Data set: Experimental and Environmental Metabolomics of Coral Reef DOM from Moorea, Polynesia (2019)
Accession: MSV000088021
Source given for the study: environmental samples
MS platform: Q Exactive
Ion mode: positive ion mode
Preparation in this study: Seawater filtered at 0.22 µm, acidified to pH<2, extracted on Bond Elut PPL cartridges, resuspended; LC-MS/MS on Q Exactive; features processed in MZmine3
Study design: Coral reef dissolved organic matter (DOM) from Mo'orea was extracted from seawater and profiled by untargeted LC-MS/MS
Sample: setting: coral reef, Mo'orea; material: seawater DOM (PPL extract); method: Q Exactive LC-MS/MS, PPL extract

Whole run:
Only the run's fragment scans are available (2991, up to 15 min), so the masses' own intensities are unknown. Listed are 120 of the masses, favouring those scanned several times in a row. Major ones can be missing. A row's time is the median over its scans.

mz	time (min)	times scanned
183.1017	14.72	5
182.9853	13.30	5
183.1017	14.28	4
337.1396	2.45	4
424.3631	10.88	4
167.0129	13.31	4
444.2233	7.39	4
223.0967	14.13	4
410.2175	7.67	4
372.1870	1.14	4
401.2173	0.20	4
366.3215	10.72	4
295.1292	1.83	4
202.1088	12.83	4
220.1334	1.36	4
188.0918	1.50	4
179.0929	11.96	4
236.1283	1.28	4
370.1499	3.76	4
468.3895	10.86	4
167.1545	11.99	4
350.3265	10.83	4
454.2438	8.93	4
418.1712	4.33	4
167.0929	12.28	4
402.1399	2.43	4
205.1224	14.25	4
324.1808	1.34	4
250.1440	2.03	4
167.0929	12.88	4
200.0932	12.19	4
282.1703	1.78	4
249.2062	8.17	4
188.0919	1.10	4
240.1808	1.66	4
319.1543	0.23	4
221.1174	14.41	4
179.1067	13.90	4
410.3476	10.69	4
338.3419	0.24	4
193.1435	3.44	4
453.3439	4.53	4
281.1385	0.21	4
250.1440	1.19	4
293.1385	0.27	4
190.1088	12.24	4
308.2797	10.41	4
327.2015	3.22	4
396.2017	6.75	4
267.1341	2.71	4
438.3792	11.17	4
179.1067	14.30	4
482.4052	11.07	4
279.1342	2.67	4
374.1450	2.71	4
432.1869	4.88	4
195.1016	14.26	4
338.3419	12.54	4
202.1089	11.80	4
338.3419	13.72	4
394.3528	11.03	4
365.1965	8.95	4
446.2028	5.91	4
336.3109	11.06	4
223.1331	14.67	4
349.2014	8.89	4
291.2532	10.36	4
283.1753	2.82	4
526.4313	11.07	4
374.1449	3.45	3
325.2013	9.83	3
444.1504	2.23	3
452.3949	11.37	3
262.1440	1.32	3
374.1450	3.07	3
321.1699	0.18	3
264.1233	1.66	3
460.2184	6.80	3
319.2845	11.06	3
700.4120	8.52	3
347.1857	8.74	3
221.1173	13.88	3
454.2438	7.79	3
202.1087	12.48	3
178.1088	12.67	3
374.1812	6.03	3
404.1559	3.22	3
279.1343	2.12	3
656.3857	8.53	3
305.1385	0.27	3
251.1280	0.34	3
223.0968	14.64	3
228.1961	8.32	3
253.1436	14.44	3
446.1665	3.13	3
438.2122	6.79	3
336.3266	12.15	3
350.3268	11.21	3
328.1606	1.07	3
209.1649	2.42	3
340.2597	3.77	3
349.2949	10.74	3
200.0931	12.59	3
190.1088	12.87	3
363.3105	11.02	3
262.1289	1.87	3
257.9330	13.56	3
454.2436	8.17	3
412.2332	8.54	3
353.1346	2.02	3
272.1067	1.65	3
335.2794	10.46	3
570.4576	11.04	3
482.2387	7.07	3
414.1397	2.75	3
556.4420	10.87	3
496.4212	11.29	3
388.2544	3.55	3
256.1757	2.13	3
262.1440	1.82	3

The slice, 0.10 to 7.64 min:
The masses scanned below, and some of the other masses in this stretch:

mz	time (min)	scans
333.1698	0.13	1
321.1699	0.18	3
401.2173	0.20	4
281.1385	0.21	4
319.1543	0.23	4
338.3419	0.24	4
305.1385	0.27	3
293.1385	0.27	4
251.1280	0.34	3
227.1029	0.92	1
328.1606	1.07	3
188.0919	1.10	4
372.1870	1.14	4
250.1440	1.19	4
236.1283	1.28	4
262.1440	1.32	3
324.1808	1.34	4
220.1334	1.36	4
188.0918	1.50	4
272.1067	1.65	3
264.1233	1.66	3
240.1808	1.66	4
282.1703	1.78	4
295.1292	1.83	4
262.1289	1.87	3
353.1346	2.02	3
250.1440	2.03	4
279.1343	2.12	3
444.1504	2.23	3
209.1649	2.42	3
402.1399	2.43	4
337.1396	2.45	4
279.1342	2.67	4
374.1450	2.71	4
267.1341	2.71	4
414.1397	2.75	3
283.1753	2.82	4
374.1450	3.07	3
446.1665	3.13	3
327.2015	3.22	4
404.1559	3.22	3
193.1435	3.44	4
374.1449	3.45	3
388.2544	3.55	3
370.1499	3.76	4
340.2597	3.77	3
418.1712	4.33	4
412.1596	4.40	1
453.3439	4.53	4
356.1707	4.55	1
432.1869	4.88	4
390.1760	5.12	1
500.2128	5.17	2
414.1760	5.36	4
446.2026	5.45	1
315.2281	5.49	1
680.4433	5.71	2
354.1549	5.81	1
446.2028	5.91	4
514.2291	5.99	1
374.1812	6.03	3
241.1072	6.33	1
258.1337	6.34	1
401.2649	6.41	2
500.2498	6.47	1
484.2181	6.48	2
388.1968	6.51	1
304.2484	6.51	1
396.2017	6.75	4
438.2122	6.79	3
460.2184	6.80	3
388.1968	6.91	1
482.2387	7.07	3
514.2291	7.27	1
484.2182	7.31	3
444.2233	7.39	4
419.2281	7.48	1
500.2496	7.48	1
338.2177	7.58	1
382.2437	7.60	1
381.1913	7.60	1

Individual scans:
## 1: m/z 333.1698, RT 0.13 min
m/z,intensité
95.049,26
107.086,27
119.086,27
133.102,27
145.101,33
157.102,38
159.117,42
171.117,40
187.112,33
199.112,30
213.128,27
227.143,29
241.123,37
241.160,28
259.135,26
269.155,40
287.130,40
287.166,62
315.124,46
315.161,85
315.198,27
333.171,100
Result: Composition C19H25O5+; not identified further. Confidence 1.00.
Peak assignments: 95.049 C6H7O+; 107.086 C8H11+; 119.086 C9H11+; 133.102 C10H13+; 145.101 C11H13+ loss of C8H12O5; 157.102 C12H13+ loss of C7H12O5; 159.117 C12H15+ loss of C7H10O5; 171.117 C13H15+ loss of C6H10O5; 187.112 C13H15O+ loss of C6H10O4; 199.112 C14H15O+ loss of C5H10O4; 213.128 C15H17O+ loss of C4H8O4; 227.143 C16H19O+ loss of C3H6O4; 241.123 C16H17O2+ loss of C3H8O3; 333.171 C19H25O5+ precursor

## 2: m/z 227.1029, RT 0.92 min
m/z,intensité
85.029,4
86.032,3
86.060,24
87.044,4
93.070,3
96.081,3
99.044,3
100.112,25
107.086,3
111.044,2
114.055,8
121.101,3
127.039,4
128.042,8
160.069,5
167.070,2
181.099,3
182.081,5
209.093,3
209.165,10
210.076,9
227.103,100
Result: Ion C10H15N2O4+, likely [M+H]+ of C10H14N2O4; structure open. Confidence 0.83.
Peak assignments: 85.029 C4H5O2+ loss of C6H10N2O2; 86.060 C4H8NO+ loss of C6H7NO3; 87.044 C4H7O2+ loss of C6H8N2O2; 93.070 C7H9+ loss of C3H6N2O4; 96.081 C6H10N+ loss of C4H5NO4; 99.044 C5H7O2+ loss of C5H8N2O2; 107.086 C8H11+ loss of C2H4N2O4; 111.044 C6H7O2+ loss of C4H8N2O2; 114.055 C5H8NO2+ loss of C5H7NO2; 121.101 C9H13+ loss of CH2N2O4; 127.039 C6H7O3+ loss of C4H8N2O; 167.070 C9H11O3+ loss of CH4N2O; 182.081 C9H12NO3+ loss of CH3NO; 209.093 C10H13N2O3+ loss of H2O; 210.076 C10H12NO4+ loss of NH3; 227.103 C10H15N2O4+ precursor
Candidates for C10H14N2O4 [M+H]+, with the chance of each: 30% O=C1C2CC(O)CN2C(=O)C2CC(O)CN12; 4% O=C1C2C(O)CCN2C(=O)C2CC(O)CN12 (in silico); 3% Pelopurin B, O=C1N2CCCC2(O)C(=O)N2CCCC12O; 63% other

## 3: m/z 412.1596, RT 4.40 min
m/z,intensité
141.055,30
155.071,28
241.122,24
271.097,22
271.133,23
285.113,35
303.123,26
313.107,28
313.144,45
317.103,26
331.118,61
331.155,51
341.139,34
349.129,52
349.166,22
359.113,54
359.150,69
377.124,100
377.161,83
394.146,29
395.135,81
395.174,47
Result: Ion C19H26NO9+, likely [M+NH4]+ of C19H22O9; structure open. Confidence 0.86.
Peak assignments: 141.055 C7H9O3+; 155.071 C8H11O3+; 241.122 C16H17O2+ loss of C3H9NO7; 271.097 C16H15O4+; 271.133 C17H19O3+ loss of C2H7NO6; 285.113 C17H17O4+; 303.123 C17H19O5+ loss of C2H7NO4; 313.107 C18H17O5+; 317.103 C17H17O6+; 331.118 C18H19O6+; 349.129 C18H21O7+ loss of CH5NO2; 359.113 C19H19O7+ loss of 2 H2O + NH3; 377.124 C19H21O8+ loss of H2O + NH3; 395.135 C19H23O9+ loss of NH3

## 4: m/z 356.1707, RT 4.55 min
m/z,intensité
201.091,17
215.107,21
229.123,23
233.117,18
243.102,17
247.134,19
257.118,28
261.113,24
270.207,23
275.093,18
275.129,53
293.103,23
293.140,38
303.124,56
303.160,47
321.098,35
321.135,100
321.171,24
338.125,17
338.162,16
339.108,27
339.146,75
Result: Ion C17H26NO7+, likely [M+NH4]+ of C17H22O7; structure open.

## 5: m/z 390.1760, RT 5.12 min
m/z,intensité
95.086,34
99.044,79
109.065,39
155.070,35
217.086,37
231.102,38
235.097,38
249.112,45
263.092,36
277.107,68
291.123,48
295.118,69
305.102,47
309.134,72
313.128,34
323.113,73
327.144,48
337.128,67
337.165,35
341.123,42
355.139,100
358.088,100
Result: Ion C17H28NO9+, likely [M+NH4]+ of C17H24O9; structure open. Confidence 0.97.
Peak assignments: 95.086 C7H11+; 99.044 C5H7O2+; 109.065 C7H9O+; 155.070 C8H11O3+; 231.102 C14H15O3+; 249.112 C14H17O4+; 263.092 C14H15O5+; 277.107 C15H17O5+; 291.123 C16H19O5+; 295.118 C15H19O6+; 305.102 C16H17O6+; 309.134 C16H21O6+; 313.128 C15H21O7+ loss of C2H7NO2; 323.113 C16H19O7+; 327.144 C16H23O7+ loss of CH5NO2; 337.128 C17H21O7+ loss of 2 H2O + NH3; 341.123 C16H21O8+; 355.139 C17H23O8+ loss of H2O + NH3

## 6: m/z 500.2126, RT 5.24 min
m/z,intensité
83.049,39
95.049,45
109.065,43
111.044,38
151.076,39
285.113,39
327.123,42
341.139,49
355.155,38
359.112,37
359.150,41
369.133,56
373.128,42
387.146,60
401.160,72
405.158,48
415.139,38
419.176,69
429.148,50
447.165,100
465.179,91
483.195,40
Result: Ion C23H34NO11+, likely [M+NH4]+ of C23H30O11; structure open. Confidence 0.96.
Peak assignments: 83.049 C5H7O+; 95.049 C6H7O+; 109.065 C7H9O+; 111.044 C6H7O2+; 151.076 C9H11O2+; 341.139 C20H21O5+; 355.155 C21H23O5+; 359.150 C20H23O6+; 369.133 C21H21O6+; 373.128 C20H21O7+; 401.160 C22H25O7+; 415.139 C22H23O8+; 447.165 C23H27O9+ loss of 2 H2O + NH3

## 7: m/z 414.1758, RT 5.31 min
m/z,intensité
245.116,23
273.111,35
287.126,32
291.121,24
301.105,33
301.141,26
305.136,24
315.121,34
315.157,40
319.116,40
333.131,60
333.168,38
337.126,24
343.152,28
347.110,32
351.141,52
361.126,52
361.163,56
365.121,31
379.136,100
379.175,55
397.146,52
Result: Composition C19H28NO9+; not identified further. A better scan would help confirm this.

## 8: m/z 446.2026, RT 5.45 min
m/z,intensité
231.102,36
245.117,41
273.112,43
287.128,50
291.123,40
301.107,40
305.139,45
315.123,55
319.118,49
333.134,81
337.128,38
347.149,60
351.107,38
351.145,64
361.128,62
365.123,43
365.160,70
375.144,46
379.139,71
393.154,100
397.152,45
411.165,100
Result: Ion C20H32NO10+, likely [M+NH4]+ of C20H28O10; structure open. Confidence 0.91.
Peak assignments: 231.102 C14H15O3+; 245.117 C15H17O3+; 287.128 C17H19O4+; 301.107 C17H17O5+; 305.139 C17H21O5+; 315.123 C18H19O5+; 319.118 C17H19O6+; 333.134 C18H21O6+; 337.128 C17H21O7+; 347.149 C19H23O6+; 351.107 C17H19O8+; 351.145 C18H23O7+; 361.128 C19H21O7+; 365.123 C18H21O8+; 365.160 C19H25O7+; 375.144 C20H23O7+; 379.139 C19H23O8+; 393.154 C20H25O8+ loss of 2 H2O + NH3; 411.165 C20H27O9+ loss of H2O + NH3

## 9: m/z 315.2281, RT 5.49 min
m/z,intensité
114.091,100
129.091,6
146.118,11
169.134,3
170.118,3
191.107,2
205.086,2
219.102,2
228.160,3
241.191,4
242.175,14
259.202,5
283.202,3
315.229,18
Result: Ion C16H31N2O4+, likely [M+H]+ of C16H30N2O4; structure open. Confidence 0.96.
Peak assignments: 114.091 C6H12NO+; 129.091 C7H13O2+ loss of C9H18N2O2; 146.118 C7H16NO2+ loss of C9H15NO2; 242.175 C13H24NO3+ loss of C3H7NO; 259.202 C13H27N2O3+ loss of C3H4O; 315.229 C16H31N2O4+ precursor
Candidates for C16H30N2O4 [M+H]+, with the chance of each: 13% CCC(=O)NCCCCCC(=O)NCCCCCC(=O)OC (in silico); 87% other

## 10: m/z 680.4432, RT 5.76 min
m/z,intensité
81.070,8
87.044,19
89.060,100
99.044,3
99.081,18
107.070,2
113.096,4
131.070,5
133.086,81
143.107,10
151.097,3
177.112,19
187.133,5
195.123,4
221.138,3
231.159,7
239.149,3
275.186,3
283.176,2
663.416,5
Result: Ion C30H66NO15+, likely [M+NH4]+ of C30H62O15; structure open. Confidence 0.98. Class: Organooxygen compounds.
Peak assignments: 81.070 C6H9+; 87.044 C4H7O2+; 89.060 C4H9O2+; 99.081 C6H11O+; 113.096 C7H13O+; 131.070 C6H11O3+; 133.086 C6H13O3+; 143.107 C8H15O2+; 177.112 C8H17O4+; 187.133 C10H19O3+; 231.159 C12H23O4+; 663.416 C30H63O15+ loss of NH3
Candidates for C30H62O15 [M+NH4]+, with the chance of each: 10% CCC(COCCOCCOCCOCCO)(COCCOCCOCCOCCO)COCCOCCOCCOCCO (in silico); 4% OCCOCCOCCOCCOCCOCCOCCCCOCCOCCOCCOCCOCCOCCOCCO; 86% other

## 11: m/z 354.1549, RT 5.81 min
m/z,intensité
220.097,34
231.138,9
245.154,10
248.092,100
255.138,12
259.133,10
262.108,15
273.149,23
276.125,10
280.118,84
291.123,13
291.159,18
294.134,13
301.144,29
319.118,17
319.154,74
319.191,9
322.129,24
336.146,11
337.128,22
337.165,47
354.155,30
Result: Composition C17H24NO7+; not identified further. Confidence 0.95.
Peak assignments: 220.097 C12H14NO3+ loss of C5H10O4; 231.138 C15H19O2+ loss of C2H5NO5; 245.154 C16H21O2+ loss of CH3NO5; 248.092 C13H14NO4+ loss of C4H10O3; 259.133 C16H19O3+ loss of CH5NO4; 262.108 C14H16NO4+ loss of C3H8O3; 280.118 C14H18NO5+ loss of C3H6O2; 291.123 C16H19O5+ loss of CH5NO2; 294.134 C15H20NO5+ loss of C2H4O2; 319.118 C17H19O6+ loss of H2O + NH3; 322.129 C16H20NO6+ loss of CH4O; 337.128 C17H21O7+ loss of NH3; 354.155 C17H24NO7+ precursor

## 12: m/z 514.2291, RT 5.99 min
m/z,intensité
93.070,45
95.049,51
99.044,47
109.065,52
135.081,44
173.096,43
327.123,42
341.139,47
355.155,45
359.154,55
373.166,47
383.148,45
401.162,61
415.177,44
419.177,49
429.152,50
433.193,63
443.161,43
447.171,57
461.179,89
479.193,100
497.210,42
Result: Ion C24H36NO11+, likely [M+NH4]+ of C24H32O11; structure open. Confidence 0.96.
Peak assignments: 93.070 C7H9+; 95.049 C6H7O+; 99.044 C5H7O2+; 109.065 C7H9O+; 135.081 C9H11O+; 173.096 C12H13O+; 355.155 C21H23O5+; 373.166 C21H25O6+; 479.193 C24H31O10+ loss of H2O + NH3

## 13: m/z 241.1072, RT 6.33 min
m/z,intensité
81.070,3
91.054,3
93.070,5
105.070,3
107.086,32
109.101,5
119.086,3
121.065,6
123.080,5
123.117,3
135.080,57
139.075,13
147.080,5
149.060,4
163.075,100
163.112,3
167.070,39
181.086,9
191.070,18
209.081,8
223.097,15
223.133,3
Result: Composition C12H17O5+; not identified further. Confidence 1.00.
Peak assignments: 93.070 C7H9+ loss of C5H8O5; 107.086 C8H11+ loss of C4H6O5; 109.101 C8H13+ loss of C4H4O5; 121.065 C8H9O+ loss of C4H8O4; 123.080 C8H11O+ loss of C4H6O4; 135.080 C9H11O+ loss of C3H6O4; 139.075 C8H11O2+ loss of C4H6O3; 147.080 C10H11O+ loss of C2H6O4; 149.060 C9H9O2+ loss of C3H8O3; 163.075 C10H11O2+ loss of C2H6O3; 167.070 C9H11O3+ loss of C3H6O2; 181.086 C10H13O3+ loss of C2H4O2; 191.070 C11H11O3+; 209.081 C11H13O4+ loss of CH4O; 223.097 C12H15O4+ loss of H2O

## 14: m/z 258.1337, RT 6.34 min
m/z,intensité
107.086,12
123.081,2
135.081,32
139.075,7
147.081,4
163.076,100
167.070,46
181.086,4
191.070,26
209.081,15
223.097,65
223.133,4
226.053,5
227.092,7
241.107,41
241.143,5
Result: Ion C12H20NO5+, likely [M+NH4]+ of C12H16O5; structure open. Confidence 0.99.
Peak assignments: 107.086 C8H11+ loss of C4H9NO5; 135.081 C9H11O+ loss of C3H9NO4; 139.075 C8H11O2+ loss of C4H9NO3; 147.081 C10H11O+; 163.076 C10H11O2+; 167.070 C9H11O3+ loss of C3H9NO2; 191.070 C11H11O3+; 209.081 C11H13O4+; 223.097 C12H15O4+ loss of H2O + NH3; 227.092 C11H15O5+ loss of CH5N; 241.107 C12H17O5+ loss of NH3

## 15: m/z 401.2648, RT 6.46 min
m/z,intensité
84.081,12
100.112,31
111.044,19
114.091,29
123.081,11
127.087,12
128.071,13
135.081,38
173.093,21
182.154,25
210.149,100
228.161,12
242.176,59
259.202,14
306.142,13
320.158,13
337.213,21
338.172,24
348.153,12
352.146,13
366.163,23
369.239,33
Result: Neutral losses: CH4O to 369.239. By mass alone: 135.081 C9H11O+, 128.071 C6H10NO2+, 127.087 C6H11N2O+, 123.081 C8H11O+, 114.091 C6H12NO+, 111.044 C6H7O2+, 100.112 C6H14N+, 84.081 C5H10N+. Formula candidates: C20H37N2O6+, score 0.40. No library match.

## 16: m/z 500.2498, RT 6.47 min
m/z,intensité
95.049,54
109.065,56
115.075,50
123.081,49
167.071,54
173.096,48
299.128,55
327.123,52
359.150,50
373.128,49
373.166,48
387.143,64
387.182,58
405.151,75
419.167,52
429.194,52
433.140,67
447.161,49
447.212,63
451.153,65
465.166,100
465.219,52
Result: Composition C24H38NO10+; not identified further. A better scan would help confirm this. Confidence 0.96.
Peak assignments: 95.049 C6H7O+; 109.065 C7H9O+; 115.075 C6H11O2+; 123.081 C8H11O+; 167.071 C9H11O3+; 173.096 C12H13O+; 373.166 C21H25O6+; 387.143 C21H23O7+

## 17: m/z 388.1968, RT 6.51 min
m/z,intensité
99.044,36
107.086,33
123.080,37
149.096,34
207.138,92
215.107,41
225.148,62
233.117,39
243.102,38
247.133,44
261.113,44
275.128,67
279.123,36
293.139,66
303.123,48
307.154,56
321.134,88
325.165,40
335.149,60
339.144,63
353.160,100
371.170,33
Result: Ion C18H30NO8+, likely [M+NH4]+ of C18H26O8; structure open. Confidence 0.99.
Peak assignments: 99.044 C5H7O2+; 107.086 C8H11+; 123.080 C8H11O+; 149.096 C10H13O+; 207.138 C13H19O2+ loss of C5H11NO6; 225.148 C13H21O3+ loss of C5H9NO5; 243.102 C15H15O3+; 247.133 C15H19O3+; 261.113 C15H17O4+; 275.128 C16H19O4+; 279.123 C15H19O5+; 293.139 C16H21O5+; 303.123 C17H19O5+; 307.154 C17H23O5+; 321.134 C17H21O6+; 325.165 C17H25O6+ loss of CH5NO2; 335.149 C18H23O6+ loss of 2 H2O + NH3; 339.144 C17H23O7+; 353.160 C18H25O7+ loss of H2O + NH3; 371.170 C18H27O8+ loss of NH3

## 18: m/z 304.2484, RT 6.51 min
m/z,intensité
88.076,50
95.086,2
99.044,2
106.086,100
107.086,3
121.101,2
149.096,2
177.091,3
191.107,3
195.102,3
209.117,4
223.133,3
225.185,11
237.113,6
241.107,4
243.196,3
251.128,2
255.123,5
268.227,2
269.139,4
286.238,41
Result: Ion C16H34NO4+, likely [M+H]+ of C16H33NO4; structure open. Confidence 0.97. Class: Fatty Acyls.
Peak assignments: 88.076 C4H10NO+; 106.086 C4H12NO2+ loss of C12H22O2; 225.185 C14H25O2+; 286.238 C16H32NO3+ loss of H2O
Candidates for C16H33NO4 [M+H]+, with the chance of each: 11% O=C(CCCCCCCCCCCO)N(CCO)CCO (in silico); 3% O=C(CCCCCCCCCCCO)OCCNCCO (in silico); 86% other

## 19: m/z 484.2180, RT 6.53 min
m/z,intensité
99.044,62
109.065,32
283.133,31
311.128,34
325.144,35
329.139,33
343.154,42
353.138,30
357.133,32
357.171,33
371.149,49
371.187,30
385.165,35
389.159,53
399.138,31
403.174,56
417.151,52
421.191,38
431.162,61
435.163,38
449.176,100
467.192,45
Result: Ion C23H34NO10+, likely [M+NH4]+ of C23H30O10; structure open. Confidence 0.95.
Peak assignments: 99.044 C5H7O2+; 109.065 C7H9O+; 325.144 C20H21O4+; 343.154 C20H23O5+; 353.138 C21H21O5+; 357.133 C20H21O6+; 357.171 C21H25O5+; 371.149 C21H23O6+; 385.165 C22H25O6+; 389.159 C21H25O7+; 467.192 C23H31O10+ loss of NH3

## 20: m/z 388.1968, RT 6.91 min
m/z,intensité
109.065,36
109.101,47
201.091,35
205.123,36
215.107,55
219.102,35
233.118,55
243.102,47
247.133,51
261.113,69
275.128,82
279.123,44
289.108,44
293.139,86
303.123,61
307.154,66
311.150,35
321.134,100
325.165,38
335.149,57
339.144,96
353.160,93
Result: Ion C18H30NO8+, likely [M+NH4]+ of C18H26O8; structure open. Confidence 0.98.
Peak assignments: 109.065 C7H9O+; 109.101 C8H13+; 201.091 C13H13O2+; 205.123 C13H17O2+ loss of C5H13NO6; 243.102 C15H15O3+; 247.133 C15H19O3+; 261.113 C15H17O4+; 275.128 C16H19O4+; 279.123 C15H19O5+; 289.108 C16H17O5+; 293.139 C16H21O5+; 303.123 C17H19O5+; 307.154 C17H23O5+; 311.150 C16H23O6+ loss of C2H7NO2; 321.134 C17H21O6+; 325.165 C17H25O6+ loss of CH5NO2; 335.149 C18H23O6+ loss of 2 H2O + NH3; 339.144 C17H23O7+; 353.160 C18H25O7+ loss of H2O + NH3

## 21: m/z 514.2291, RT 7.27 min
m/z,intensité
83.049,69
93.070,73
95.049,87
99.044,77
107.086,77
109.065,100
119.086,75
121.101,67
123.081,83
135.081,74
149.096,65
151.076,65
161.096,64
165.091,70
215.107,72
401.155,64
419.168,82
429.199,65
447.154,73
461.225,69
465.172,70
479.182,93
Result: Composition C24H36NO11+; not identified further. Confidence 1.00.
Peak assignments: 83.049 C5H7O+; 93.070 C7H9+; 95.049 C6H7O+; 99.044 C5H7O2+; 107.086 C8H11+; 109.065 C7H9O+; 119.086 C9H11+; 121.101 C9H13+; 123.081 C8H11O+; 135.081 C9H11O+; 149.096 C10H13O+; 151.076 C9H11O2+; 161.096 C11H13O+; 165.091 C10H13O2+; 215.107 C14H15O2+; 429.199 C20H31NO9+•; 461.225 C21H35NO10+•

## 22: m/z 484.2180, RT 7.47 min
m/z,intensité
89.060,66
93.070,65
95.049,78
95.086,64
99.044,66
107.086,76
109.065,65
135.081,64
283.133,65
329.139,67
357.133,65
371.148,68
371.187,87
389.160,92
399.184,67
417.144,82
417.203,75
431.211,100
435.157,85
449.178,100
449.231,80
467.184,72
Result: Ion C23H34NO10+, likely [M+NH4]+ of C23H30O10; structure open. A better scan would help confirm this. Confidence 0.91.
Peak assignments: 89.060 C4H9O2+; 93.070 C7H9+; 95.049 C6H7O+; 95.086 C7H11+; 99.044 C5H7O2+; 107.086 C8H11+; 109.065 C7H9O+; 135.081 C9H11O+; 357.133 C20H21O6+; 371.148 C21H23O6+; 371.187 C22H27O5+; 389.160 C21H25O7+

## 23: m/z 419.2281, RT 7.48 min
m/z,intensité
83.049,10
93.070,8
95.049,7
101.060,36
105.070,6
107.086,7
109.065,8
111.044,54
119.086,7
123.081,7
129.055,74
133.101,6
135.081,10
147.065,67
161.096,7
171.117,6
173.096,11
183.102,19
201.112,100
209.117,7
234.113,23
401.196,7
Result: Tentatively (AA-BD)2 linear, O=C(O)CCCCC(=O)OCCCCOC(=O)CCCCC(=O)OCCCCO (C20H34O9, [M+H]+). Confidence 0.58.
Peak assignments: 83.049 C5H7O+; 93.070 C7H9+; 95.049 C6H7O+; 101.060 C5H9O2+; 105.070 C8H9+; 107.086 C8H11+; 109.065 C7H9O+; 111.044 C6H7O2+; 119.086 C9H11+; 123.081 C8H11O+; 129.055 C6H9O3+; 133.101 C10H13+; 135.081 C9H11O+; 147.065 C6H11O4+; 161.096 C11H13O+; 171.117 C13H15+; 173.096 C12H13O+; 183.102 C10H15O3+; 201.112 C10H17O4+; 209.117 C12H17O3+
Candidates for C20H34O9 [M+H]+, with the chance of each: 58% (AA-BD)2 linear, O=C(O)CCCCC(=O)OCCCCOC(=O)CCCCC(=O)OCCCCO; 42% other

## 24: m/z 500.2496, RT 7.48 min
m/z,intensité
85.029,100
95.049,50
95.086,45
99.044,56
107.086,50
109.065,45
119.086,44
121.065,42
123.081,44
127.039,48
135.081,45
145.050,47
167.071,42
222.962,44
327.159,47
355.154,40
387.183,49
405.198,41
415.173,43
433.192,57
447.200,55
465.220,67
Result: Ion C24H38NO10+, likely [M+NH4]+ of C24H34O10; structure open. Confidence 0.82.
Peak assignments: 85.029 C4H5O2+; 95.049 C6H7O+; 95.086 C7H11+; 99.044 C5H7O2+; 107.086 C8H11+; 109.065 C7H9O+; 119.086 C9H11+; 121.065 C8H9O+; 123.081 C8H11O+; 127.039 C6H7O3+; 135.081 C9H11O+; 145.050 C6H9O4+; 167.071 C9H11O3+; 355.154 C21H23O5+

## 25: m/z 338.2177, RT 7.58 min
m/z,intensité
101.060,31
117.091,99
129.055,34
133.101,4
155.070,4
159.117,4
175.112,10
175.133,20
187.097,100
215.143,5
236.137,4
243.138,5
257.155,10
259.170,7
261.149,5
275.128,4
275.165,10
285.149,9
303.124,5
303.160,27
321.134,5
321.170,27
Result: Ion C15H32NO7+, likely [M+NH4]+ of C15H28O7; structure open. Confidence 0.89.
Peak assignments: 101.060 C5H9O2+; 117.091 C6H13O2+; 129.055 C6H9O3+; 175.112 C12H15O+; 175.133 C9H19O3+ loss of C6H13NO4

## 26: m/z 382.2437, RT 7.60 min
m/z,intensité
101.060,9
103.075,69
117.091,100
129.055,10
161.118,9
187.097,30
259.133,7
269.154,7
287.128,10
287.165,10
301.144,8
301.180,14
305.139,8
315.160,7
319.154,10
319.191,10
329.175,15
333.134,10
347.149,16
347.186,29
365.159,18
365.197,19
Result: Ion C17H36NO8+, likely [M+NH4]+ of C17H32O8; structure open. Confidence 0.96.
Peak assignments: 101.060 C5H9O2+; 103.075 C5H11O2+; 117.091 C6H13O2+; 129.055 C6H9O3+; 161.118 C8H17O3+; 187.097 C9H15O4+

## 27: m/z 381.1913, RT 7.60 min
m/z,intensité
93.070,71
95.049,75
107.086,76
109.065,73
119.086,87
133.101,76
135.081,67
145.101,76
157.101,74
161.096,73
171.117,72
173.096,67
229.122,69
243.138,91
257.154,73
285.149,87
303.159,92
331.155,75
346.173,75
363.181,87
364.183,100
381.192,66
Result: Ion C20H29O7+, likely [M+H]+ of C20H28O7; structure open. Confidence 0.92.
Peak assignments: 93.070 C7H9+; 95.049 C6H7O+; 107.086 C8H11+; 109.065 C7H9O+; 119.086 C9H11+; 133.101 C10H13+; 135.081 C9H11O+; 145.101 C11H13+; 157.101 C12H13+; 161.096 C11H13O+; 171.117 C13H15+; 173.096 C12H13O+; 229.122 C15H17O2+ loss of C5H12O5; 243.138 C16H19O2+ loss of C4H10O5; 257.154 C17H21O2+ loss of C3H8O5; 285.149 C18H21O3+; 303.159 C18H23O4+ loss of C2H6O3; 331.155 C19H23O5+; 363.181 C20H27O6+ loss of H2O; 381.192 C20H29O7+ precursor

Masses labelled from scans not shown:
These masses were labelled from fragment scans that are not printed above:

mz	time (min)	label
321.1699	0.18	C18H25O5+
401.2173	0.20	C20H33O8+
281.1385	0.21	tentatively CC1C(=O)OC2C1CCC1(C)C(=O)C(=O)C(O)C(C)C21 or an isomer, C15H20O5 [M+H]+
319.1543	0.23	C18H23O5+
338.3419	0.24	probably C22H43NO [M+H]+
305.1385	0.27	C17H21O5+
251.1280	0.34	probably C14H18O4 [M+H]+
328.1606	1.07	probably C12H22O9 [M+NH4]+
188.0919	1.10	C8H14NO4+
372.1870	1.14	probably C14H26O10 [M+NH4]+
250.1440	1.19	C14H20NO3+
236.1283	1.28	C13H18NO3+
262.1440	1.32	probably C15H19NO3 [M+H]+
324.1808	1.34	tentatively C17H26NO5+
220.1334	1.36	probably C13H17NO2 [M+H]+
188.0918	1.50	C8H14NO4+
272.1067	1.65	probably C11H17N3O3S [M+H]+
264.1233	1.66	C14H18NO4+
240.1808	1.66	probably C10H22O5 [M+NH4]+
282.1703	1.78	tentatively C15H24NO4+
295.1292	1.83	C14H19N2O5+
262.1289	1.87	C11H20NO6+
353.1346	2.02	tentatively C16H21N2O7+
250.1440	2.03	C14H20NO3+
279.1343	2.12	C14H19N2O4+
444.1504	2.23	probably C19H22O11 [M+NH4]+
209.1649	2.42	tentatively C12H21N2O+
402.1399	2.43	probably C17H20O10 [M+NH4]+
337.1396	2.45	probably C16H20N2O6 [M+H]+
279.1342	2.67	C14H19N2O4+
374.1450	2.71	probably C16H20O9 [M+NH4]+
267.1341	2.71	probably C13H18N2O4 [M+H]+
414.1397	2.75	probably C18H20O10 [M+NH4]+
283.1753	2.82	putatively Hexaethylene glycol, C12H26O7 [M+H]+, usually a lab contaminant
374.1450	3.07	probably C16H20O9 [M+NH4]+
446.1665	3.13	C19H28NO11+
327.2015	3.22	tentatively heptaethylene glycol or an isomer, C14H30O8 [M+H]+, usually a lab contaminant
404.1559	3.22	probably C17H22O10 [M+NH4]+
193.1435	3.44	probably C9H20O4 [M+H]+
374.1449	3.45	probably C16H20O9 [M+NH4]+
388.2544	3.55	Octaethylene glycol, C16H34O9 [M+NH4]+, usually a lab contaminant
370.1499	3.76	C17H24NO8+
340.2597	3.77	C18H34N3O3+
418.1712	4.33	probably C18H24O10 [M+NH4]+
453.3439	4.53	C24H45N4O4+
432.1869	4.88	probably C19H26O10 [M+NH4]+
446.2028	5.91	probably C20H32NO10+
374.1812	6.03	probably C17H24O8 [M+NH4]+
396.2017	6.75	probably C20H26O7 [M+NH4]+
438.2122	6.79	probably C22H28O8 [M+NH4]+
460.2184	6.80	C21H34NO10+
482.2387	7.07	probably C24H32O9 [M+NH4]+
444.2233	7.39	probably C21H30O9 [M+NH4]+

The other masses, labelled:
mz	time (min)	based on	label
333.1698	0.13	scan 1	C19H25O5+
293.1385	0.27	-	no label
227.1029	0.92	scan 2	probably C10H14N2O4 [M+H]+
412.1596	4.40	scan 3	probably C19H22O9 [M+NH4]+
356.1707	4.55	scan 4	probably C17H22O7 [M+NH4]+
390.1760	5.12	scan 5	probably C17H24O9 [M+NH4]+
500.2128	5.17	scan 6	probably C23H30O11 [M+NH4]+
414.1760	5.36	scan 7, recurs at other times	probably C19H28NO9+ (perhaps background, or a peak's tail)
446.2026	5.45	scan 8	probably C20H28O10 [M+NH4]+
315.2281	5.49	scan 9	probably C16H30N2O4 [M+H]+
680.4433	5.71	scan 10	probably C30H62O15 [M+NH4]+, in a PEG-type series, so probably a contaminant
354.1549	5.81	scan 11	C17H24NO7+
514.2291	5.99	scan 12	probably C24H32O11 [M+NH4]+
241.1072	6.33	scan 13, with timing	probably [M+H]+ of the molecule that gives 258.1337 (C12H16O5)
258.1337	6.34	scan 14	probably C12H16O5 [M+NH4]+
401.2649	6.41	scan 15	no label
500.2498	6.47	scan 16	probably C24H38NO10+
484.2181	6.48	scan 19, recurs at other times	probably C23H30O10 [M+NH4]+ (perhaps background, or a peak's tail)
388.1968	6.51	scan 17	probably C18H26O8 [M+NH4]+
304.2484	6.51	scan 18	probably C16H33NO4 [M+H]+
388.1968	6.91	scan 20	probably C18H26O8 [M+NH4]+
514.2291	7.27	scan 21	C24H36NO11+
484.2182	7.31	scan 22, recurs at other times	probably C23H30O10 [M+NH4]+ (perhaps background, or a peak's tail)
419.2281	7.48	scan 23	tentatively (AA-BD)2 linear, C20H34O9 [M+H]+, usually a lab contaminant
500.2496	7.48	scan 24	probably C24H34O10 [M+NH4]+
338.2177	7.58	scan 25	probably C15H28O7 [M+NH4]+
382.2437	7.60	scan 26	probably C17H32O8 [M+NH4]+
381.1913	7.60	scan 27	probably C20H28O7 [M+H]+

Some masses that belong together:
- At 6.34 min, 2 masses probably come from one molecule, C12H16O5: 258.1337 [M+NH4]+ and 241.1072 [M+H]+.